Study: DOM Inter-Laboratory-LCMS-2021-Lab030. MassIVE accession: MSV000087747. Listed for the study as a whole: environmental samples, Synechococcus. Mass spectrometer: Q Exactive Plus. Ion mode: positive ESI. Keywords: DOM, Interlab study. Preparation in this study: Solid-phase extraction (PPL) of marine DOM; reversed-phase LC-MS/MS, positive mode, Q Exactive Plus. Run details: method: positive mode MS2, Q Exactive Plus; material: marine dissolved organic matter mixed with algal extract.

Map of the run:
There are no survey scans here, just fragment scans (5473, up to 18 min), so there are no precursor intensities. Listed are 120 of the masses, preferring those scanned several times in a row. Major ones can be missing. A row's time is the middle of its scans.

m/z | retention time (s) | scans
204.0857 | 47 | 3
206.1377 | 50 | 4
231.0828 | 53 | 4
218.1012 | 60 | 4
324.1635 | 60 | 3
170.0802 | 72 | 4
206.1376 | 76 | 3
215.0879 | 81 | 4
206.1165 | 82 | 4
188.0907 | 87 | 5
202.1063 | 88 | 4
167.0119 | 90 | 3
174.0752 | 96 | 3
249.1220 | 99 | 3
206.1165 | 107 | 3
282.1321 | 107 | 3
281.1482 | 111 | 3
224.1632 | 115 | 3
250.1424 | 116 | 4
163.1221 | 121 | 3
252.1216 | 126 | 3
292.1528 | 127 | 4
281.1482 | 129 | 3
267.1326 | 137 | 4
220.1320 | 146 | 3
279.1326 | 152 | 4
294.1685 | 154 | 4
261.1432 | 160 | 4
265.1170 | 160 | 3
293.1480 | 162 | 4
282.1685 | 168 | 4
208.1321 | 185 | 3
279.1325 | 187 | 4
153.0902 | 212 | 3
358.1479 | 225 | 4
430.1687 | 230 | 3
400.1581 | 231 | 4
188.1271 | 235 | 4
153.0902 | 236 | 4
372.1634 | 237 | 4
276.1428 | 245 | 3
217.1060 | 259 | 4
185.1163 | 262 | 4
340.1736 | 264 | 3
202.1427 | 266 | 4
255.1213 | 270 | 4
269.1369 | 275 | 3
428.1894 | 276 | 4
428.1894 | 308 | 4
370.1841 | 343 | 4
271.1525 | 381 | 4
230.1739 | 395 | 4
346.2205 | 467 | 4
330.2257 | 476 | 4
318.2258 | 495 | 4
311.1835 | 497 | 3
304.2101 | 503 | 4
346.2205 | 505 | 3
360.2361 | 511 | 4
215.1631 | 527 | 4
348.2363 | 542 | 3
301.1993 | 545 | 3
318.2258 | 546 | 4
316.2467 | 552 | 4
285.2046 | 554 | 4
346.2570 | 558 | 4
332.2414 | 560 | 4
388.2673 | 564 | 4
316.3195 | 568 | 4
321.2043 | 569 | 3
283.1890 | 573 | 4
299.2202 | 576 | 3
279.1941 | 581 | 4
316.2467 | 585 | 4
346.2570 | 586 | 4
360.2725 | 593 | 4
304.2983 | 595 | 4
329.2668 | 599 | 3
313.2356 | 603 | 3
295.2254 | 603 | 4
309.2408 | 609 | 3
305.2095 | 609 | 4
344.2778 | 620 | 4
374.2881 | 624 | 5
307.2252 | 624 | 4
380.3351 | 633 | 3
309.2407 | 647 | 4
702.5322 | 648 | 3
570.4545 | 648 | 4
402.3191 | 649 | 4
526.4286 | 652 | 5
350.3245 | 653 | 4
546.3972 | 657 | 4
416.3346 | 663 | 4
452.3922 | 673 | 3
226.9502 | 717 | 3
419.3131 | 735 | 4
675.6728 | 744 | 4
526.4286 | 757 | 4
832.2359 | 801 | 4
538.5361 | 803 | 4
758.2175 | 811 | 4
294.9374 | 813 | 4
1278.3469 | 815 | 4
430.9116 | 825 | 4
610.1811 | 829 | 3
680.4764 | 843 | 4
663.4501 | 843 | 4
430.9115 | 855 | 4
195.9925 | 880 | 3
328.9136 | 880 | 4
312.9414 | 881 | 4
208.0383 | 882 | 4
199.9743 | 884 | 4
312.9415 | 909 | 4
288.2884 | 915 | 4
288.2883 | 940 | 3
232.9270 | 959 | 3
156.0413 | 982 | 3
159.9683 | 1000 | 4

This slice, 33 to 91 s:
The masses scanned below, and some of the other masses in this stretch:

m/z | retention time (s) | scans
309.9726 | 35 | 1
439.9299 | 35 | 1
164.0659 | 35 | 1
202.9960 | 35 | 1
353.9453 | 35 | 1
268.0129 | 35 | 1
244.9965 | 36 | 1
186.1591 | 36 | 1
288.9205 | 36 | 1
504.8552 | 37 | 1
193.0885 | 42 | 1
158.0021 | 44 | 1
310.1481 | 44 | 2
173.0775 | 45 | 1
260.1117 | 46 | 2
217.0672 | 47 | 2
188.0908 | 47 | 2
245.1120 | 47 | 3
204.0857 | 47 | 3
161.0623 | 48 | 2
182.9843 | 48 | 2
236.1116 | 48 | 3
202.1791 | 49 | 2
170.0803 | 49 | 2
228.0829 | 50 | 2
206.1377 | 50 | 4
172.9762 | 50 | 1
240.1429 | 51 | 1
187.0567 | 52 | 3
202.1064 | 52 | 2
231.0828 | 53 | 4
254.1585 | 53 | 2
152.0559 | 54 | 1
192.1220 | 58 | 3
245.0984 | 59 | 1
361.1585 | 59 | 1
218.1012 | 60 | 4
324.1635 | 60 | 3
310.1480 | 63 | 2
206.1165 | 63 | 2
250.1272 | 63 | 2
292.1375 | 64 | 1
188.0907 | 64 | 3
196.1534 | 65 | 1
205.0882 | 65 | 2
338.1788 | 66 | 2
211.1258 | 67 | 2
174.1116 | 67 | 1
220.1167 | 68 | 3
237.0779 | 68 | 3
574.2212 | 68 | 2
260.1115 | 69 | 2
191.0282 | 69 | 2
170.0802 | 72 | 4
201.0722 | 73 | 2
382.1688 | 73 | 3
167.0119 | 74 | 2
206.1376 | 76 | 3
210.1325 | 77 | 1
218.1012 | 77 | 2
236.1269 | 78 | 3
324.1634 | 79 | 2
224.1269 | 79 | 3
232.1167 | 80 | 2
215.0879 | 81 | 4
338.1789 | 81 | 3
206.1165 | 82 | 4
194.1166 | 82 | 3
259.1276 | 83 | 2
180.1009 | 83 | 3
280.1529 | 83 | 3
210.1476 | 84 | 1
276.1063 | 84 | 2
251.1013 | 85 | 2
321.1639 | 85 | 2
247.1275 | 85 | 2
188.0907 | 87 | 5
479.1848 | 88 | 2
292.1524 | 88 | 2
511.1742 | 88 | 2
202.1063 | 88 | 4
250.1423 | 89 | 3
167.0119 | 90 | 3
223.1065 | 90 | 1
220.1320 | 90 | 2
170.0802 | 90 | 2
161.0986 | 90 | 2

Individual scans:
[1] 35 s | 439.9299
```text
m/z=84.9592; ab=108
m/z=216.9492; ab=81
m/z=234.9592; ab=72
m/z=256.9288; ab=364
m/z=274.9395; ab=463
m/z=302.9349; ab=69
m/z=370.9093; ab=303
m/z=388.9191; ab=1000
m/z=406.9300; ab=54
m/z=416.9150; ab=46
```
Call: Reads as inorganic or metal-containing ion. (p = 0.80)

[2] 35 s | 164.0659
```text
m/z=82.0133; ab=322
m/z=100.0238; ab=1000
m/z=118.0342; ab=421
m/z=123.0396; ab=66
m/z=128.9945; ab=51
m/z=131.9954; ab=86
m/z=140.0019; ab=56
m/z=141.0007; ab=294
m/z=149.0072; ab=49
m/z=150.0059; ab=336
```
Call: Reads as magnesium adduct ion (MgC6H10N3O+). (p = 0.82)

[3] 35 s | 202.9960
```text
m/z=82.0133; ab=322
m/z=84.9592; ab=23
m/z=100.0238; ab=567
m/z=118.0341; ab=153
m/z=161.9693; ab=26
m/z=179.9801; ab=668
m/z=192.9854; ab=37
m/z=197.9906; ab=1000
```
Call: Reads as magnesium adduct ion (MgC4H7N2O4S+). (p = 0.50)

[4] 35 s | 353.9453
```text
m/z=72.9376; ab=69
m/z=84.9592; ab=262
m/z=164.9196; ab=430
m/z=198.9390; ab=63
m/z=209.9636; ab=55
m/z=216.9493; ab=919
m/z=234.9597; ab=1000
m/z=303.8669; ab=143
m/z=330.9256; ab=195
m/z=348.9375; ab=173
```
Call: Reads as inorganic or metal-containing ion. (p = 0.80)

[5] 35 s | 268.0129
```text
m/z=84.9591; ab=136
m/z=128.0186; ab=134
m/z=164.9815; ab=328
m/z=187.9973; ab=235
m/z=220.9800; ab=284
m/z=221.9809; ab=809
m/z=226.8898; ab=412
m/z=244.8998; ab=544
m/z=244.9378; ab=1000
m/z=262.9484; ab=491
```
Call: Reads as inorganic or metal-containing ion. (p = 0.80)

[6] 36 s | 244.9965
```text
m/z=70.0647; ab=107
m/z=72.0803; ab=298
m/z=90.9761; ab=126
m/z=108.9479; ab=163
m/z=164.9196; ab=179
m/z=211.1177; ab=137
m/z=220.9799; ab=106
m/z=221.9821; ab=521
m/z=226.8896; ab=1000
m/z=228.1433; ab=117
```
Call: Reads as inorganic or metal-containing ion. This scan alone may not settle the call. (p = 0.78)

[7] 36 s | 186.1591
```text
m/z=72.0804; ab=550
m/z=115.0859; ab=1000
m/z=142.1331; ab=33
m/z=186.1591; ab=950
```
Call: Best ion formula, uncertain: C9H20N3O+. (p = 0.56).
Fragment ions:
m/z 72.0804 C4H10N+ (C5H10N2O lost)
m/z 115.0859 C5H11N2O+ (C4H9N lost)
m/z 186.1591 C9H20N3O+ (precursor)

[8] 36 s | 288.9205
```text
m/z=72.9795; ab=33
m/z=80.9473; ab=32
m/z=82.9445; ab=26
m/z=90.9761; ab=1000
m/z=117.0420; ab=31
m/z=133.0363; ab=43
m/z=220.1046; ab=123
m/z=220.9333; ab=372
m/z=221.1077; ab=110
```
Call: Reads as inorganic or metal-containing ion. This scan alone may not settle the call. (p = 0.78)

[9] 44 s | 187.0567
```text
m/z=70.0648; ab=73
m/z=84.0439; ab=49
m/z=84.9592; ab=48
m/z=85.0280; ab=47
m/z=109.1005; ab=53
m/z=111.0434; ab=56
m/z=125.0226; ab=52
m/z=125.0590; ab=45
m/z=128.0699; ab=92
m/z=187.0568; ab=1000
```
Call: Low-mass fragments fit 84.0439 C4H6NO+. Often a marker: 84.0439 (glutamate or glutamine fragment); isomers are possible.

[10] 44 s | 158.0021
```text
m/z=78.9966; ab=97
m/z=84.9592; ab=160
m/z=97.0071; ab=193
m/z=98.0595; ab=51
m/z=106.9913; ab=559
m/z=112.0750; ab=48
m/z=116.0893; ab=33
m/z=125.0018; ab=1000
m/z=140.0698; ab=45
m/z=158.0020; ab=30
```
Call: Reads as calcium adduct ion (CaC6H4N3+). (p = 0.67)

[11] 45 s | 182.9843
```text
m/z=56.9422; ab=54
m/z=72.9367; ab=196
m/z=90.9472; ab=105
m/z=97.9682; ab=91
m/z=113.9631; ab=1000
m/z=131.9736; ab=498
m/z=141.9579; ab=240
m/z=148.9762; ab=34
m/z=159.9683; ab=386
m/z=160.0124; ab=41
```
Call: Reads as inorganic or metal-containing ion. (p = 0.80)

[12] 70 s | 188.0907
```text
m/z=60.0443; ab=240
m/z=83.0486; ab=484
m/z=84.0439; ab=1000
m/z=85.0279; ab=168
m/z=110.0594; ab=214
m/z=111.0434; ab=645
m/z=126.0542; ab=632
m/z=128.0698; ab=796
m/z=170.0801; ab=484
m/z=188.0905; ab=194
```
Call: Ion formula C8H14NO4+; adduct and structure open. Possibly formed in the source. (p = 1.00).
Fragment ions:
m/z 60.0443 C2H6NO+ (C6H8O3 lost)
m/z 83.0486 C5H7O+ (C3H7NO3 lost)
m/z 84.0439 C4H6NO+ (C4H8O3 lost)
m/z 85.0279 C4H5O2+ (C4H9NO2 lost)
m/z 110.0594 C6H8NO+ (C2H6O3 lost)
m/z 111.0434 C6H7O2+ (C2H7NO2 lost)
m/z 126.0542 C6H8NO2+ (C2H6O2 lost)
m/z 128.0698 C6H10NO2+ (C2H4O2 lost)
m/z 170.0801 C8H12NO3+ (H2O lost)
m/z 188.0905 C8H14NO4+ (precursor)

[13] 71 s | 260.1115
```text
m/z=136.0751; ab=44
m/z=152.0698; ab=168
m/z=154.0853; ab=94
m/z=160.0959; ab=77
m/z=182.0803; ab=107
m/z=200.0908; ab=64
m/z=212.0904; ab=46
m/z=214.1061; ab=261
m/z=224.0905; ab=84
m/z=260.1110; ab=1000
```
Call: Likely formula C11H17NO6 ([M+H]+, ion C11H18NO6+). (p = 0.97).
Fragment ions:
m/z 136.0751 C8H10NO+ (C3H8O5 lost)
m/z 152.0698 C8H10NO2+ (C3H8O4 lost)
m/z 154.0853 C8H12NO2+ (C3H6O4 lost)
m/z 160.0959 C7H14NO3+ (C4H4O3 lost)
m/z 182.0803 C9H12NO3+ (C2H6O3 lost)
m/z 200.0908 C9H14NO4+ (C2H4O2 lost)
m/z 212.0904 C10H14NO4+ (CH4O2 lost)
m/z 214.1061 C10H16NO4+ (CH2O2 lost)
m/z 224.0905 C11H14NO4+ (2 H2O lost)
m/z 260.1110 C11H18NO6+ (precursor)

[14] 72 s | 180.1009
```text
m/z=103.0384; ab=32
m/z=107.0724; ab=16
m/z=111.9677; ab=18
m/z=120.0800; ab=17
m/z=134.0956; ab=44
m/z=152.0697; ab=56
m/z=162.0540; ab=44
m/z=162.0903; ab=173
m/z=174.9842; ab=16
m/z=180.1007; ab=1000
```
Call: Likely formula C10H13NO2 ([M+H]+, ion C10H14NO2+). (p = 0.79).
Candidates for C10H13NO2 [M+H]+, with the chance of each:
fusaric acid, CCCCc1ccc(C(=O)O)nc1 (7%)
CC(O)=C1CC(=O)C2=C1CCCN2 (6%)
not listed (87%)
Fragment ions:
m/z 120.0800 C8H10N+ (C2H4O2 lost)
m/z 134.0956 C9H12N+ (CH2O2 lost)
m/z 152.0697 C8H10NO2+ (C2H4 lost)
m/z 162.0903 C10H12NO+ (H2O lost)
m/z 180.1007 C10H14NO2+ (precursor)

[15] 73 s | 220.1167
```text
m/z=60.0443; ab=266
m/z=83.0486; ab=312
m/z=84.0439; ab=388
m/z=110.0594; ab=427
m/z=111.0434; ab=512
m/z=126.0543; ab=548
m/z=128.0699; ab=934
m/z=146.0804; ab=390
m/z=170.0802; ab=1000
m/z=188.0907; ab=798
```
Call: Likely formula C9H17NO5 ([M+H]+, ion C9H18NO5+). (p = 0.96).
Fragment ions:
m/z 60.0443 C2H6NO+ (C7H12O4 lost)
m/z 83.0486 C5H7O+ (C4H11NO4 lost)
m/z 84.0439 C4H6NO+ (C5H12O4 lost)
m/z 110.0594 C6H8NO+
m/z 111.0434 C6H7O2+
m/z 126.0543 C6H8NO2+
m/z 128.0699 C6H10NO2+ (C3H8O3 lost)
m/z 146.0804 C6H12NO3+ (C3H6O2 lost)
m/z 170.0802 C8H12NO3+
m/z 188.0907 C8H14NO4+ (CH4O lost)

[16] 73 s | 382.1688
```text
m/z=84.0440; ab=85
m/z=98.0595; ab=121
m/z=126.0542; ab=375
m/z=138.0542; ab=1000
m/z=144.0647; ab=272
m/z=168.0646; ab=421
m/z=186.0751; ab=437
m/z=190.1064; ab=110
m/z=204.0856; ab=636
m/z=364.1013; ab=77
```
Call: Likely formula C15H27NO10 ([M+H]+, ion C15H28NO10+). (p = 0.97). Likely class: Organooxygen compounds.
Fragment ions:
m/z 84.0440 C4H6NO+
m/z 98.0595 C5H8NO+
m/z 126.0542 C6H8NO2+
m/z 138.0542 C7H8NO2+
m/z 144.0647 C6H10NO3+
m/z 168.0646 C8H10NO3+
m/z 186.0751 C8H12NO4+ (C7H16O6 lost)
m/z 190.1064 C8H16NO4+ (C7H12O6 lost)
m/z 204.0856 C8H14NO5+ (C7H14O5 lost)

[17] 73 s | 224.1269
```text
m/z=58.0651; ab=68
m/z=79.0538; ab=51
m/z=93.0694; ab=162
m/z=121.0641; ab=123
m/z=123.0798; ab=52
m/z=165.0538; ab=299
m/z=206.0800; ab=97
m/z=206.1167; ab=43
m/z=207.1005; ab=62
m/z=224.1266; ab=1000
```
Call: Ion formula C12H18NO3+; adduct and structure open. (p = 1.00).
Fragment ions:
m/z 58.0651 C3H8N+ (C9H10O3 lost)
m/z 79.0538 C6H7+ (C6H11NO3 lost)
m/z 93.0694 C7H9+ (C5H9NO3 lost)
m/z 121.0641 C8H9O+ (C4H9NO2 lost)
m/z 123.0798 C8H11O+ (C4H7NO2 lost)
m/z 165.0538 C9H9O3+ (C3H9N lost)
m/z 206.1167 C12H16NO2+ (H2O lost)
m/z 207.1005 C12H15O3+ (NH3 lost)
m/z 224.1266 C12H18NO3+ (precursor)

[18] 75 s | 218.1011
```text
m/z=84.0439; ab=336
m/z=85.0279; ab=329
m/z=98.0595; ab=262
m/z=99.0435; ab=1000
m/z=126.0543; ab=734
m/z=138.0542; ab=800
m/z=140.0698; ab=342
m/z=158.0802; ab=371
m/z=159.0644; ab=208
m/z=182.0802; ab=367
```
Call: Ion formula C9H16NO5+; adduct and structure open. (p = 1.00).
Fragment ions:
m/z 84.0439 C4H6NO+ (C5H10O4 lost)
m/z 85.0279 C4H5O2+ (C5H11NO3 lost)
m/z 98.0595 C5H8NO+ (C4H8O4 lost)
m/z 99.0435 C5H7O2+ (C4H9NO3 lost)
m/z 126.0543 C6H8NO2+ (C3H8O3 lost)
m/z 138.0542 C7H8NO2+
m/z 140.0698 C7H10NO2+ (C2H6O3 lost)
m/z 158.0802 C7H12NO3+ (C2H4O2 lost)
m/z 159.0644 C7H11O4+ (C2H5NO lost)
m/z 182.0802 C9H12NO3+ (2 H2O lost)

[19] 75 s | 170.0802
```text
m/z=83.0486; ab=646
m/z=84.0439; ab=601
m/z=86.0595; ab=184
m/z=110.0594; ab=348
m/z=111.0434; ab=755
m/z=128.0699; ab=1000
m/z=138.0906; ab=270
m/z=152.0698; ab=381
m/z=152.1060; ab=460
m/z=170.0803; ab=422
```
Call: Ion formula C8H12NO3+; adduct and structure open. Possibly formed in the source. (p = 1.00).
Fragment ions:
m/z 83.0486 C5H7O+ (C3H5NO2 lost)
m/z 84.0439 C4H6NO+ (C4H6O2 lost)
m/z 86.0595 C4H8NO+ (C4H4O2 lost)
m/z 110.0594 C6H8NO+ (C2H4O2 lost)
m/z 111.0434 C6H7O2+ (C2H5NO lost)
m/z 128.0699 C6H10NO2+ (C2H2O lost)
m/z 152.0698 C8H10NO2+ (H2O lost)
m/z 170.0803 C8H12NO3+ (precursor)

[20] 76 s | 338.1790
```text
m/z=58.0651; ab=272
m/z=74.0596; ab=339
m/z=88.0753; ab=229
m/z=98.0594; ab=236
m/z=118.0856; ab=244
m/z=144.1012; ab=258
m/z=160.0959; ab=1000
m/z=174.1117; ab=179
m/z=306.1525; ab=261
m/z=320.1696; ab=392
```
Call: Likely formula C14H27NO8 ([M+H]+, ion C14H28NO8+). (p = 0.98).
Fragment ions:
m/z 58.0651 C3H8N+
m/z 74.0596 C3H8NO+
m/z 88.0753 C4H10NO+
m/z 98.0594 C5H8NO+
m/z 118.0856 C5H12NO2+
m/z 144.1012 C7H14NO2+ (C7H14O6 lost)
m/z 160.0959 C7H14NO3+ (C7H14O5 lost)
m/z 174.1117 C8H16NO3+ (C6H12O5 lost)
m/z 306.1525 C13H24NO7+ (CH4O lost)

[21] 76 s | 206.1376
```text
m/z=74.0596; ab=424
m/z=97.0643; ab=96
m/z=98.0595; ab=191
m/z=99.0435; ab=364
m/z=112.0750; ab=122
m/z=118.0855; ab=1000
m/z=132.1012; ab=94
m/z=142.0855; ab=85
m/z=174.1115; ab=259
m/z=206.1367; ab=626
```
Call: Ion formula C9H20NO4+; adduct and structure open. (p = 1.00).
Fragment ions:
m/z 74.0596 C3H8NO+ (C6H12O3 lost)
m/z 97.0643 C6H9O+
m/z 98.0595 C5H8NO+
m/z 99.0435 C5H7O2+
m/z 112.0750 C6H10NO+
m/z 118.0855 C5H12NO2+ (C4H8O2 lost)
m/z 132.1012 C6H14NO2+ (C3H6O2 lost)
m/z 142.0855 C7H12NO2+
m/z 174.1115 C8H16NO3+ (CH4O lost)
m/z 206.1367 C9H20NO4+ (precursor)

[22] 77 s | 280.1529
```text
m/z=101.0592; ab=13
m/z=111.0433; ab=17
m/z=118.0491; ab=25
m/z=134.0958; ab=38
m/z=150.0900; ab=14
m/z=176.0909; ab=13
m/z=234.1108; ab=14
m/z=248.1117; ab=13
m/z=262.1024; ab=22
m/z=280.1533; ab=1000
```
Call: Ion formula C15H22NO4+; adduct and structure open. (p = 0.97).
Fragment ions:
m/z 101.0592 C5H9O2+ (C10H13NO2 lost)
m/z 111.0433 C6H7O2+ (C9H15NO2 lost)
m/z 118.0491 C4H8NO3+ (C11H14O lost)
m/z 134.0958 C9H12N+ (C6H10O4 lost)
m/z 150.0900 C9H12NO+ (C6H10O3 lost)
m/z 176.0909 C7H14NO4+ (C8H8 lost)
m/z 234.1108 C13H16NO3+ (C2H6O lost)
m/z 280.1533 C15H22NO4+ (precursor)

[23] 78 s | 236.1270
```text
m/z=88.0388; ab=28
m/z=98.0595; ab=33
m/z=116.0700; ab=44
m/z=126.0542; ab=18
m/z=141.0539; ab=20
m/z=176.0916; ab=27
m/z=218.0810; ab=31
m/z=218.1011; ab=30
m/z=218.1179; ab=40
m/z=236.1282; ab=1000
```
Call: Ion formula C13H18NO3+; adduct and structure open. (p = 0.99).
Fragment ions:
m/z 88.0388 C3H6NO2+ (C10H12O lost)
m/z 98.0595 C5H8NO+ (C8H10O2 lost)
m/z 116.0700 C5H10NO2+ (C8H8O lost)
m/z 126.0542 C6H8NO2+ (C7H10O lost)
m/z 141.0539 C7H9O3+ (C6H9N lost)
m/z 236.1282 C13H18NO3+ (precursor)

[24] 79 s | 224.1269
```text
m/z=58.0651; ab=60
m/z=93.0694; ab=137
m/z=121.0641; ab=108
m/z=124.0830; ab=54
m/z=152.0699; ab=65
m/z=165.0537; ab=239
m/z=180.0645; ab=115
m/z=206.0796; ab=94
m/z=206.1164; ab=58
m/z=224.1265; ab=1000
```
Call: Ion formula C12H18NO3+; adduct and structure open. (p = 0.98).
Fragment ions:
m/z 58.0651 C3H8N+ (C9H10O3 lost)
m/z 93.0694 C7H9+ (C5H9NO3 lost)
m/z 121.0641 C8H9O+ (C4H9NO2 lost)
m/z 152.0699 C8H10NO2+ (C4H8O lost)
m/z 165.0537 C9H9O3+ (C3H9N lost)
m/z 180.0645 C9H10NO3+ (C3H8 lost)
m/z 206.1164 C12H16NO2+ (H2O lost)
m/z 224.1265 C12H18NO3+ (precursor)

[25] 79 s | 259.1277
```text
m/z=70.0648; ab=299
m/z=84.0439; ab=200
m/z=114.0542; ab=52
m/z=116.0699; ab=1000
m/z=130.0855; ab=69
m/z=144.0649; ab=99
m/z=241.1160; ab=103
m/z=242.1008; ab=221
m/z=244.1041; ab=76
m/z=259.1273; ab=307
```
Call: Likely formula C11H18N2O5 ([M+H]+, ion C11H19N2O5+). (p = 0.98).
Fragment ions:
m/z 70.0648 C4H8N+ (C7H11NO5 lost)
m/z 84.0439 C4H6NO+ (C7H13NO4 lost)
m/z 114.0542 C5H8NO2+ (C6H11NO3 lost)
m/z 116.0699 C5H10NO2+ (C6H9NO3 lost)
m/z 130.0855 C6H12NO2+ (C5H7NO3 lost)
m/z 144.0649 C6H10NO3+ (C5H9NO2 lost)
m/z 241.1160 C11H17N2O4+ (H2O lost)
m/z 242.1008 C11H16NO5+ (NH3 lost)
m/z 259.1273 C11H19N2O5+ (precursor)

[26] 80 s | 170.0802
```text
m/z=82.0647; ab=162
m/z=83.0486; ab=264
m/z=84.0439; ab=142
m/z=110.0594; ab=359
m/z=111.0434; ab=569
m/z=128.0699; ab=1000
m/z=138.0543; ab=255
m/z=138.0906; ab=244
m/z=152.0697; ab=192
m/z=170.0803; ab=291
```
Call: Ion formula C8H12NO3+; adduct and structure open. (p = 1.00).
Fragment ions:
m/z 82.0647 C5H8N+ (C3H4O3 lost)
m/z 83.0486 C5H7O+ (C3H5NO2 lost)
m/z 84.0439 C4H6NO+ (C4H6O2 lost)
m/z 110.0594 C6H8NO+ (C2H4O2 lost)
m/z 111.0434 C6H7O2+ (C2H5NO lost)
m/z 128.0699 C6H10NO2+ (C2H2O lost)
m/z 138.0543 C7H8NO2+ (CH4O lost)
m/z 152.0697 C8H10NO2+ (H2O lost)
m/z 170.0803 C8H12NO3+ (precursor)

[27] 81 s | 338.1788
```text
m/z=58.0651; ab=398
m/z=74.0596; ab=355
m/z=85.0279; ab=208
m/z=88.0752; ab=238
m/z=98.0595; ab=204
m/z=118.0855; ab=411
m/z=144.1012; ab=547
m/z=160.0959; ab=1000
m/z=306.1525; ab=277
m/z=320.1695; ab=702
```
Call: Ion formula C14H28NO8+; adduct and structure open. (p = 1.00).
Fragment ions:
m/z 58.0651 C3H8N+
m/z 74.0596 C3H8NO+
m/z 85.0279 C4H5O2+
m/z 88.0752 C4H10NO+
m/z 98.0595 C5H8NO+
m/z 118.0855 C5H12NO2+
m/z 144.1012 C7H14NO2+ (C7H14O6 lost)
m/z 160.0959 C7H14NO3+ (C7H14O5 lost)
m/z 306.1525 C13H24NO7+ (CH4O lost)
m/z 320.1695 C14H26NO7+ (H2O lost)

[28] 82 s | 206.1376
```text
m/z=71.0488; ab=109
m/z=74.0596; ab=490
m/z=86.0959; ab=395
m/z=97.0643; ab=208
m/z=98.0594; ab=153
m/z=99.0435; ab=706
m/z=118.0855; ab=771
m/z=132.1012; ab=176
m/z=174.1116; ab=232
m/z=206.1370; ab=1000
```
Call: Ion formula C9H20NO4+; adduct and structure open. (p = 0.99).
Fragment ions:
m/z 71.0488 C4H7O+ (C5H13NO3 lost)
m/z 74.0596 C3H8NO+ (C6H12O3 lost)
m/z 86.0959 C5H12N+ (C4H8O4 lost)
m/z 97.0643 C6H9O+
m/z 98.0594 C5H8NO+
m/z 99.0435 C5H7O2+
m/z 118.0855 C5H12NO2+ (C4H8O2 lost)
m/z 132.1012 C6H14NO2+ (C3H6O2 lost)
m/z 174.1116 C8H16NO3+ (CH4O lost)
m/z 206.1370 C9H20NO4+ (precursor)

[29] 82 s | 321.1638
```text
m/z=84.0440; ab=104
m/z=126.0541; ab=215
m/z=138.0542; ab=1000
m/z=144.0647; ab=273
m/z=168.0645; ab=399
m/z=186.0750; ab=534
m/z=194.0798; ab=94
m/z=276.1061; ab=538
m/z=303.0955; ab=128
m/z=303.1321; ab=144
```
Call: Ion formula C13H25N2O7+; adduct and structure open. (p = 1.00).
Fragment ions:
m/z 84.0440 C4H6NO+
m/z 126.0541 C6H8NO2+ (C7H17NO5 lost)
m/z 138.0542 C7H8NO2+
m/z 144.0647 C6H10NO3+ (C7H15NO4 lost)
m/z 168.0645 C8H10NO3+
m/z 186.0750 C8H12NO4+ (C5H13NO3 lost)
m/z 194.0798 C10H12NO3+
m/z 276.1061 C11H18NO7+ (C2H7N lost)

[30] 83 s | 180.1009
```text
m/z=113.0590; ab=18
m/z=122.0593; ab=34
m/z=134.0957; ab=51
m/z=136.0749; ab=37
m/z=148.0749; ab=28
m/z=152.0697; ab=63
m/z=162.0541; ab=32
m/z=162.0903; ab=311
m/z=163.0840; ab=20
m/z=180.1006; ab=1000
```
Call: Likely formula C10H13NO2 ([M+H]+, ion C10H14NO2+). (p = 0.80).
Candidates for C10H13NO2 [M+H]+, with the chance of each:
fusaric acid, CCCCc1ccc(C(=O)O)nc1 (7%)
CC(O)=C1CC(=O)C2=C1CCCN2 (6%)
not listed (87%)
Fragment ions:
m/z 113.0590 C6H9O2+ (C4H5N lost)
m/z 122.0593 C7H8NO+ (C3H6O lost)
m/z 134.0957 C9H12N+ (CH2O2 lost)
m/z 136.0749 C8H10NO+ (C2H4O lost)
m/z 148.0749 C9H10NO+ (CH4O lost)
m/z 152.0697 C8H10NO2+ (C2H4 lost)
m/z 162.0903 C10H12NO+ (H2O lost)
m/z 180.1006 C10H14NO2+ (precursor)

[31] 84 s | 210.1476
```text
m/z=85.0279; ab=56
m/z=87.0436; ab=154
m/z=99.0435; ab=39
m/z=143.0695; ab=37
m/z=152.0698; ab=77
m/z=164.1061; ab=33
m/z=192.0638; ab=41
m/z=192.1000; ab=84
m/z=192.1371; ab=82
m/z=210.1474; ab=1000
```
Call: Ion formula C12H20NO2+; adduct and structure open. (p = 0.99).
Fragment ions:
m/z 85.0279 C4H5O2+ (C8H15N lost)
m/z 87.0436 C4H7O2+ (C8H13N lost)
m/z 99.0435 C5H7O2+ (C7H13N lost)
m/z 152.0698 C8H10NO2+ (C4H10 lost)
m/z 164.1061 C10H14NO+ (C2H6O lost)
m/z 192.1371 C12H18NO+ (H2O lost)
m/z 210.1474 C12H20NO2+ (precursor)

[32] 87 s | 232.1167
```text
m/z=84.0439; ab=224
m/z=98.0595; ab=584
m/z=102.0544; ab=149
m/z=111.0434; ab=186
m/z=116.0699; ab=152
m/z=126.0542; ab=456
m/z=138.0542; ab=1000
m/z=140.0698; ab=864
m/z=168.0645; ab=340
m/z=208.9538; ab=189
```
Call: Ion formula C10H18NO5+; adduct and structure open. (p = 1.00).
Fragment ions:
m/z 84.0439 C4H6NO+ (C6H12O4 lost)
m/z 98.0595 C5H8NO+ (C5H10O4 lost)
m/z 102.0544 C4H8NO2+ (C6H10O3 lost)
m/z 111.0434 C6H7O2+ (C4H11NO3 lost)
m/z 116.0699 C5H10NO2+ (C5H8O3 lost)
m/z 126.0542 C6H8NO2+ (C4H10O3 lost)
m/z 138.0542 C7H8NO2+
m/z 140.0698 C7H10NO2+ (C3H8O3 lost)
m/z 168.0645 C8H10NO3+

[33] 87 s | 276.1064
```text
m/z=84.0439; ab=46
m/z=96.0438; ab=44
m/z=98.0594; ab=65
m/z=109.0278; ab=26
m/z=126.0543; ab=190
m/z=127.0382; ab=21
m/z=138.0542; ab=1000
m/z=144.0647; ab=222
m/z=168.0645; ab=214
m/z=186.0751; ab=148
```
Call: Ion formula C11H18NO7+; adduct and structure open. (p = 1.00).
Fragment ions:
m/z 84.0439 C4H6NO+ (C7H12O6 lost)
m/z 96.0438 C5H6NO+ (C6H12O6 lost)
m/z 98.0594 C5H8NO+ (C6H10O6 lost)
m/z 126.0543 C6H8NO2+ (C5H10O5 lost)
m/z 138.0542 C7H8NO2+ (C4H10O5 lost)
m/z 144.0647 C6H10NO3+ (C5H8O4 lost)
m/z 168.0645 C8H10NO3+ (C3H8O4 lost)
m/z 186.0751 C8H12NO4+ (C3H6O3 lost)

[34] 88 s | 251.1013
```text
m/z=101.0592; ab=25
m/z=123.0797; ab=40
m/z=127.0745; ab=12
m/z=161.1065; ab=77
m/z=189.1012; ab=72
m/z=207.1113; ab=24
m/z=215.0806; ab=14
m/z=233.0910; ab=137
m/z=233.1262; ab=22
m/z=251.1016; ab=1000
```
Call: Ion formula C12H15N2O4+; adduct and structure open. (p = 1.00).
Fragment ions:
m/z 101.0592 C5H9O2+ (C7H6N2O2 lost)
m/z 123.0797 C8H11O+ (C4H4N2O3 lost)
m/z 127.0745 C7H11O2+ (C5H4N2O2 lost)
m/z 161.1065 C10H13N2+ (C2H2O4 lost)
m/z 189.1012 C11H13N2O+ (CH2O3 lost)
m/z 207.1113 C11H15N2O2+ (CO2 lost)
m/z 215.0806 C12H11N2O2+ (2 H2O lost)
m/z 233.0910 C12H13N2O3+ (H2O lost)
m/z 251.1016 C12H15N2O4+ (precursor)

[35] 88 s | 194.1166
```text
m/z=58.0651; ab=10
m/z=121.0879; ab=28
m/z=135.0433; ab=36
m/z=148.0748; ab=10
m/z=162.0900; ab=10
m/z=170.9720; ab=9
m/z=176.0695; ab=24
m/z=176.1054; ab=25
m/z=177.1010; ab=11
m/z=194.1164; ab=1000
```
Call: Ion formula C11H16NO2+; adduct and structure open. (p = 0.99).
Fragment ions:
m/z 58.0651 C3H8N+ (C8H8O2 lost)
m/z 121.0879 C8H11N+•
m/z 135.0433 C8H7O2+ (C3H9N lost)
m/z 148.0748 C9H10NO+ (C2H6O lost)
m/z 162.0900 C10H12NO+ (CH4O lost)
m/z 176.1054 C11H14NO+ (H2O lost)
m/z 194.1164 C11H16NO2+ (precursor)

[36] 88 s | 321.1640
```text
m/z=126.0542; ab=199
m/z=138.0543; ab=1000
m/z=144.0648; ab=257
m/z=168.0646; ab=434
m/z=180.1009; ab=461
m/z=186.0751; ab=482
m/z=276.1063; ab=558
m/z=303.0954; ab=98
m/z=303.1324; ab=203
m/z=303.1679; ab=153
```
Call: Ion formula C13H25N2O7+; adduct and structure open. (p = 1.00).
Fragment ions:
m/z 126.0542 C6H8NO2+ (C7H17NO5 lost)
m/z 138.0543 C7H8NO2+
m/z 144.0648 C6H10NO3+ (C7H15NO4 lost)
m/z 168.0646 C8H10NO3+
m/z 180.1009 C10H14NO2+
m/z 186.0751 C8H12NO4+ (C5H13NO3 lost)
m/z 276.1063 C11H18NO7+ (C2H7N lost)

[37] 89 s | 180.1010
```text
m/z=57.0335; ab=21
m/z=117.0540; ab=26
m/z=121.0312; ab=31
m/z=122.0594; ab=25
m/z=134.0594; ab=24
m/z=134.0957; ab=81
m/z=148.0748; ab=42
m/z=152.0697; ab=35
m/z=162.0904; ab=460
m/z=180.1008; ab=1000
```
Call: Ion formula C10H14NO2+; adduct and structure open. (p = 1.00).
Fragment ions:
m/z 57.0335 C3H5O+ (C7H9NO lost)
m/z 122.0594 C7H8NO+ (C3H6O lost)
m/z 134.0594 C8H8NO+ (C2H6O lost)
m/z 134.0957 C9H12N+ (CH2O2 lost)
m/z 148.0748 C9H10NO+ (CH4O lost)
m/z 152.0697 C8H10NO2+ (C2H4 lost)
m/z 162.0904 C10H12NO+ (H2O lost)
m/z 180.1008 C10H14NO2+ (precursor)

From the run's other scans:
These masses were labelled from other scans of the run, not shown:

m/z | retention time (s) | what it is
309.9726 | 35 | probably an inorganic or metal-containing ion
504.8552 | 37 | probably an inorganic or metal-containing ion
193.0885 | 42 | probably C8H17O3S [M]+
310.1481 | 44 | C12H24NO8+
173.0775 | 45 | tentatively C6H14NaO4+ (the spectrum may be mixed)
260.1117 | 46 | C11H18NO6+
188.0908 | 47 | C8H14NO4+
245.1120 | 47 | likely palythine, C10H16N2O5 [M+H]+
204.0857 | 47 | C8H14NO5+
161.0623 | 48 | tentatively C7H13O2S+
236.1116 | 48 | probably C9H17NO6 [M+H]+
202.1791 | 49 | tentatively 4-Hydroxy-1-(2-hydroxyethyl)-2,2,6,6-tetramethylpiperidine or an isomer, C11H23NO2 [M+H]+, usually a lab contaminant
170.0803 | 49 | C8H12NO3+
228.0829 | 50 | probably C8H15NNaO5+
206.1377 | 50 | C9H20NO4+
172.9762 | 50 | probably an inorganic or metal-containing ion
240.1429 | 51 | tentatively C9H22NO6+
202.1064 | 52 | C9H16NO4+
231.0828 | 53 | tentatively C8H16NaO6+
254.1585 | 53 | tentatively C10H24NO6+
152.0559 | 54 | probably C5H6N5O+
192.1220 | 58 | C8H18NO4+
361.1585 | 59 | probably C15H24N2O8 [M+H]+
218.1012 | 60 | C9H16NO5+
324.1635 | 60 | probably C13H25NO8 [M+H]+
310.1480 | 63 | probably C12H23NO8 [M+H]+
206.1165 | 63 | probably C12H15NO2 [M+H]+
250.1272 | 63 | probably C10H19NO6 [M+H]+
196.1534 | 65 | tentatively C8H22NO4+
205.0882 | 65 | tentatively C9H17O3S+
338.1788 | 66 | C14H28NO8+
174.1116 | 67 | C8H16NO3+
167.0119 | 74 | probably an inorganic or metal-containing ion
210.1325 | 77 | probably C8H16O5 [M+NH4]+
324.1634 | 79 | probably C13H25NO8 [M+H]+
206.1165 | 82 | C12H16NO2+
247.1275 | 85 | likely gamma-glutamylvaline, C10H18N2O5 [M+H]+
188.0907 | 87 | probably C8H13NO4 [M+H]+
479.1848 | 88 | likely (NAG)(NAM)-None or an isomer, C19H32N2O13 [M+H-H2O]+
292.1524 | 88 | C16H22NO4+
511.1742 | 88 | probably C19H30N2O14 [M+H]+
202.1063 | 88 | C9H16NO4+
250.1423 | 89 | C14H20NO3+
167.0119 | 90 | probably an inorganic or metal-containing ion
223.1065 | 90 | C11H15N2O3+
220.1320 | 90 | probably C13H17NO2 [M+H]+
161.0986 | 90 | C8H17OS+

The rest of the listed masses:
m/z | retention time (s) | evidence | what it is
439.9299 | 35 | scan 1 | probably an inorganic or metal-containing ion
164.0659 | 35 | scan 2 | probably a magnesium adduct ion
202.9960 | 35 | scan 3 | probably a magnesium adduct ion
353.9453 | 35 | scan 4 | probably an inorganic or metal-containing ion
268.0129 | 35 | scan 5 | probably an inorganic or metal-containing ion
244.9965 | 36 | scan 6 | probably an inorganic or metal-containing ion
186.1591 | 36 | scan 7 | tentatively C9H20N3O+
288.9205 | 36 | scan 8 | probably an inorganic or metal-containing ion
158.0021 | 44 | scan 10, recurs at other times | probably a calcium adduct ion (perhaps background, or a peak's tail)
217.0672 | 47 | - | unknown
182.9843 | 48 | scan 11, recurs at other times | probably an inorganic or metal-containing ion (perhaps background, or a peak's tail)
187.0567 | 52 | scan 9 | unknown
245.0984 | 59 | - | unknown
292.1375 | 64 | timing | probably [M+H-H2O]+ of the molecule that gives 310.1480 (C12H23NO8)
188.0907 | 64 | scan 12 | C8H14NO4+
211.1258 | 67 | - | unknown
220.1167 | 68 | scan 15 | probably C9H17NO5 [M+H]+
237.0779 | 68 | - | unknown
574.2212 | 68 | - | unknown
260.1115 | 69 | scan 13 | probably C11H17NO6 [M+H]+
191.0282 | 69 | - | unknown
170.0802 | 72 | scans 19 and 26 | C8H12NO3+
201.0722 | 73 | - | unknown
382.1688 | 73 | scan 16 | probably C15H27NO10 [M+H]+
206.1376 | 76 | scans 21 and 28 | C9H20NO4+
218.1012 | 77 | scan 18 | C9H16NO5+
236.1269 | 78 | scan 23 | C13H18NO3+
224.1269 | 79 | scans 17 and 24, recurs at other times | C12H18NO3+ (perhaps background, or a peak's tail)
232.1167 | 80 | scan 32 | C10H18NO5+
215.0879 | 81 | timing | probably [M+Na]+ of the molecule that gives 210.1325 (C8H16O5)
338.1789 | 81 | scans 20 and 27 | probably C14H27NO8 [M+H]+
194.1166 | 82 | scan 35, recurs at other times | C11H16NO2+ (perhaps background, or a peak's tail)
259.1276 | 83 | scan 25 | probably C11H18N2O5 [M+H]+
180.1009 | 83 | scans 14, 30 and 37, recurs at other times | probably C10H13NO2 [M+H]+ (perhaps background, or a peak's tail)
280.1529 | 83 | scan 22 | C15H22NO4+
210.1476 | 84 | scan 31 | C12H20NO2+
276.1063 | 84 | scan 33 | C11H18NO7+
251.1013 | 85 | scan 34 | C12H15N2O4+
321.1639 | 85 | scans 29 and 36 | C13H25N2O7+
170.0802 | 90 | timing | probably [M+H-H2O]+ of the molecule that gives 188.0907 (C8H13NO4)

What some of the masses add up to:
- At 63 s, 2 masses probably come from one molecule, C12H23NO8: 310.1480 [M+H]+ and 292.1375 [M+H-H2O]+.
- At 77 s, 2 masses probably come from one molecule, C8H16O5: 210.1325 [M+NH4]+ and 215.0879 [M+Na]+.
- At 87 s, 2 masses probably come from one molecule, C8H13NO4: 188.0907 [M+H]+ and 170.0802 [M+H-H2O]+.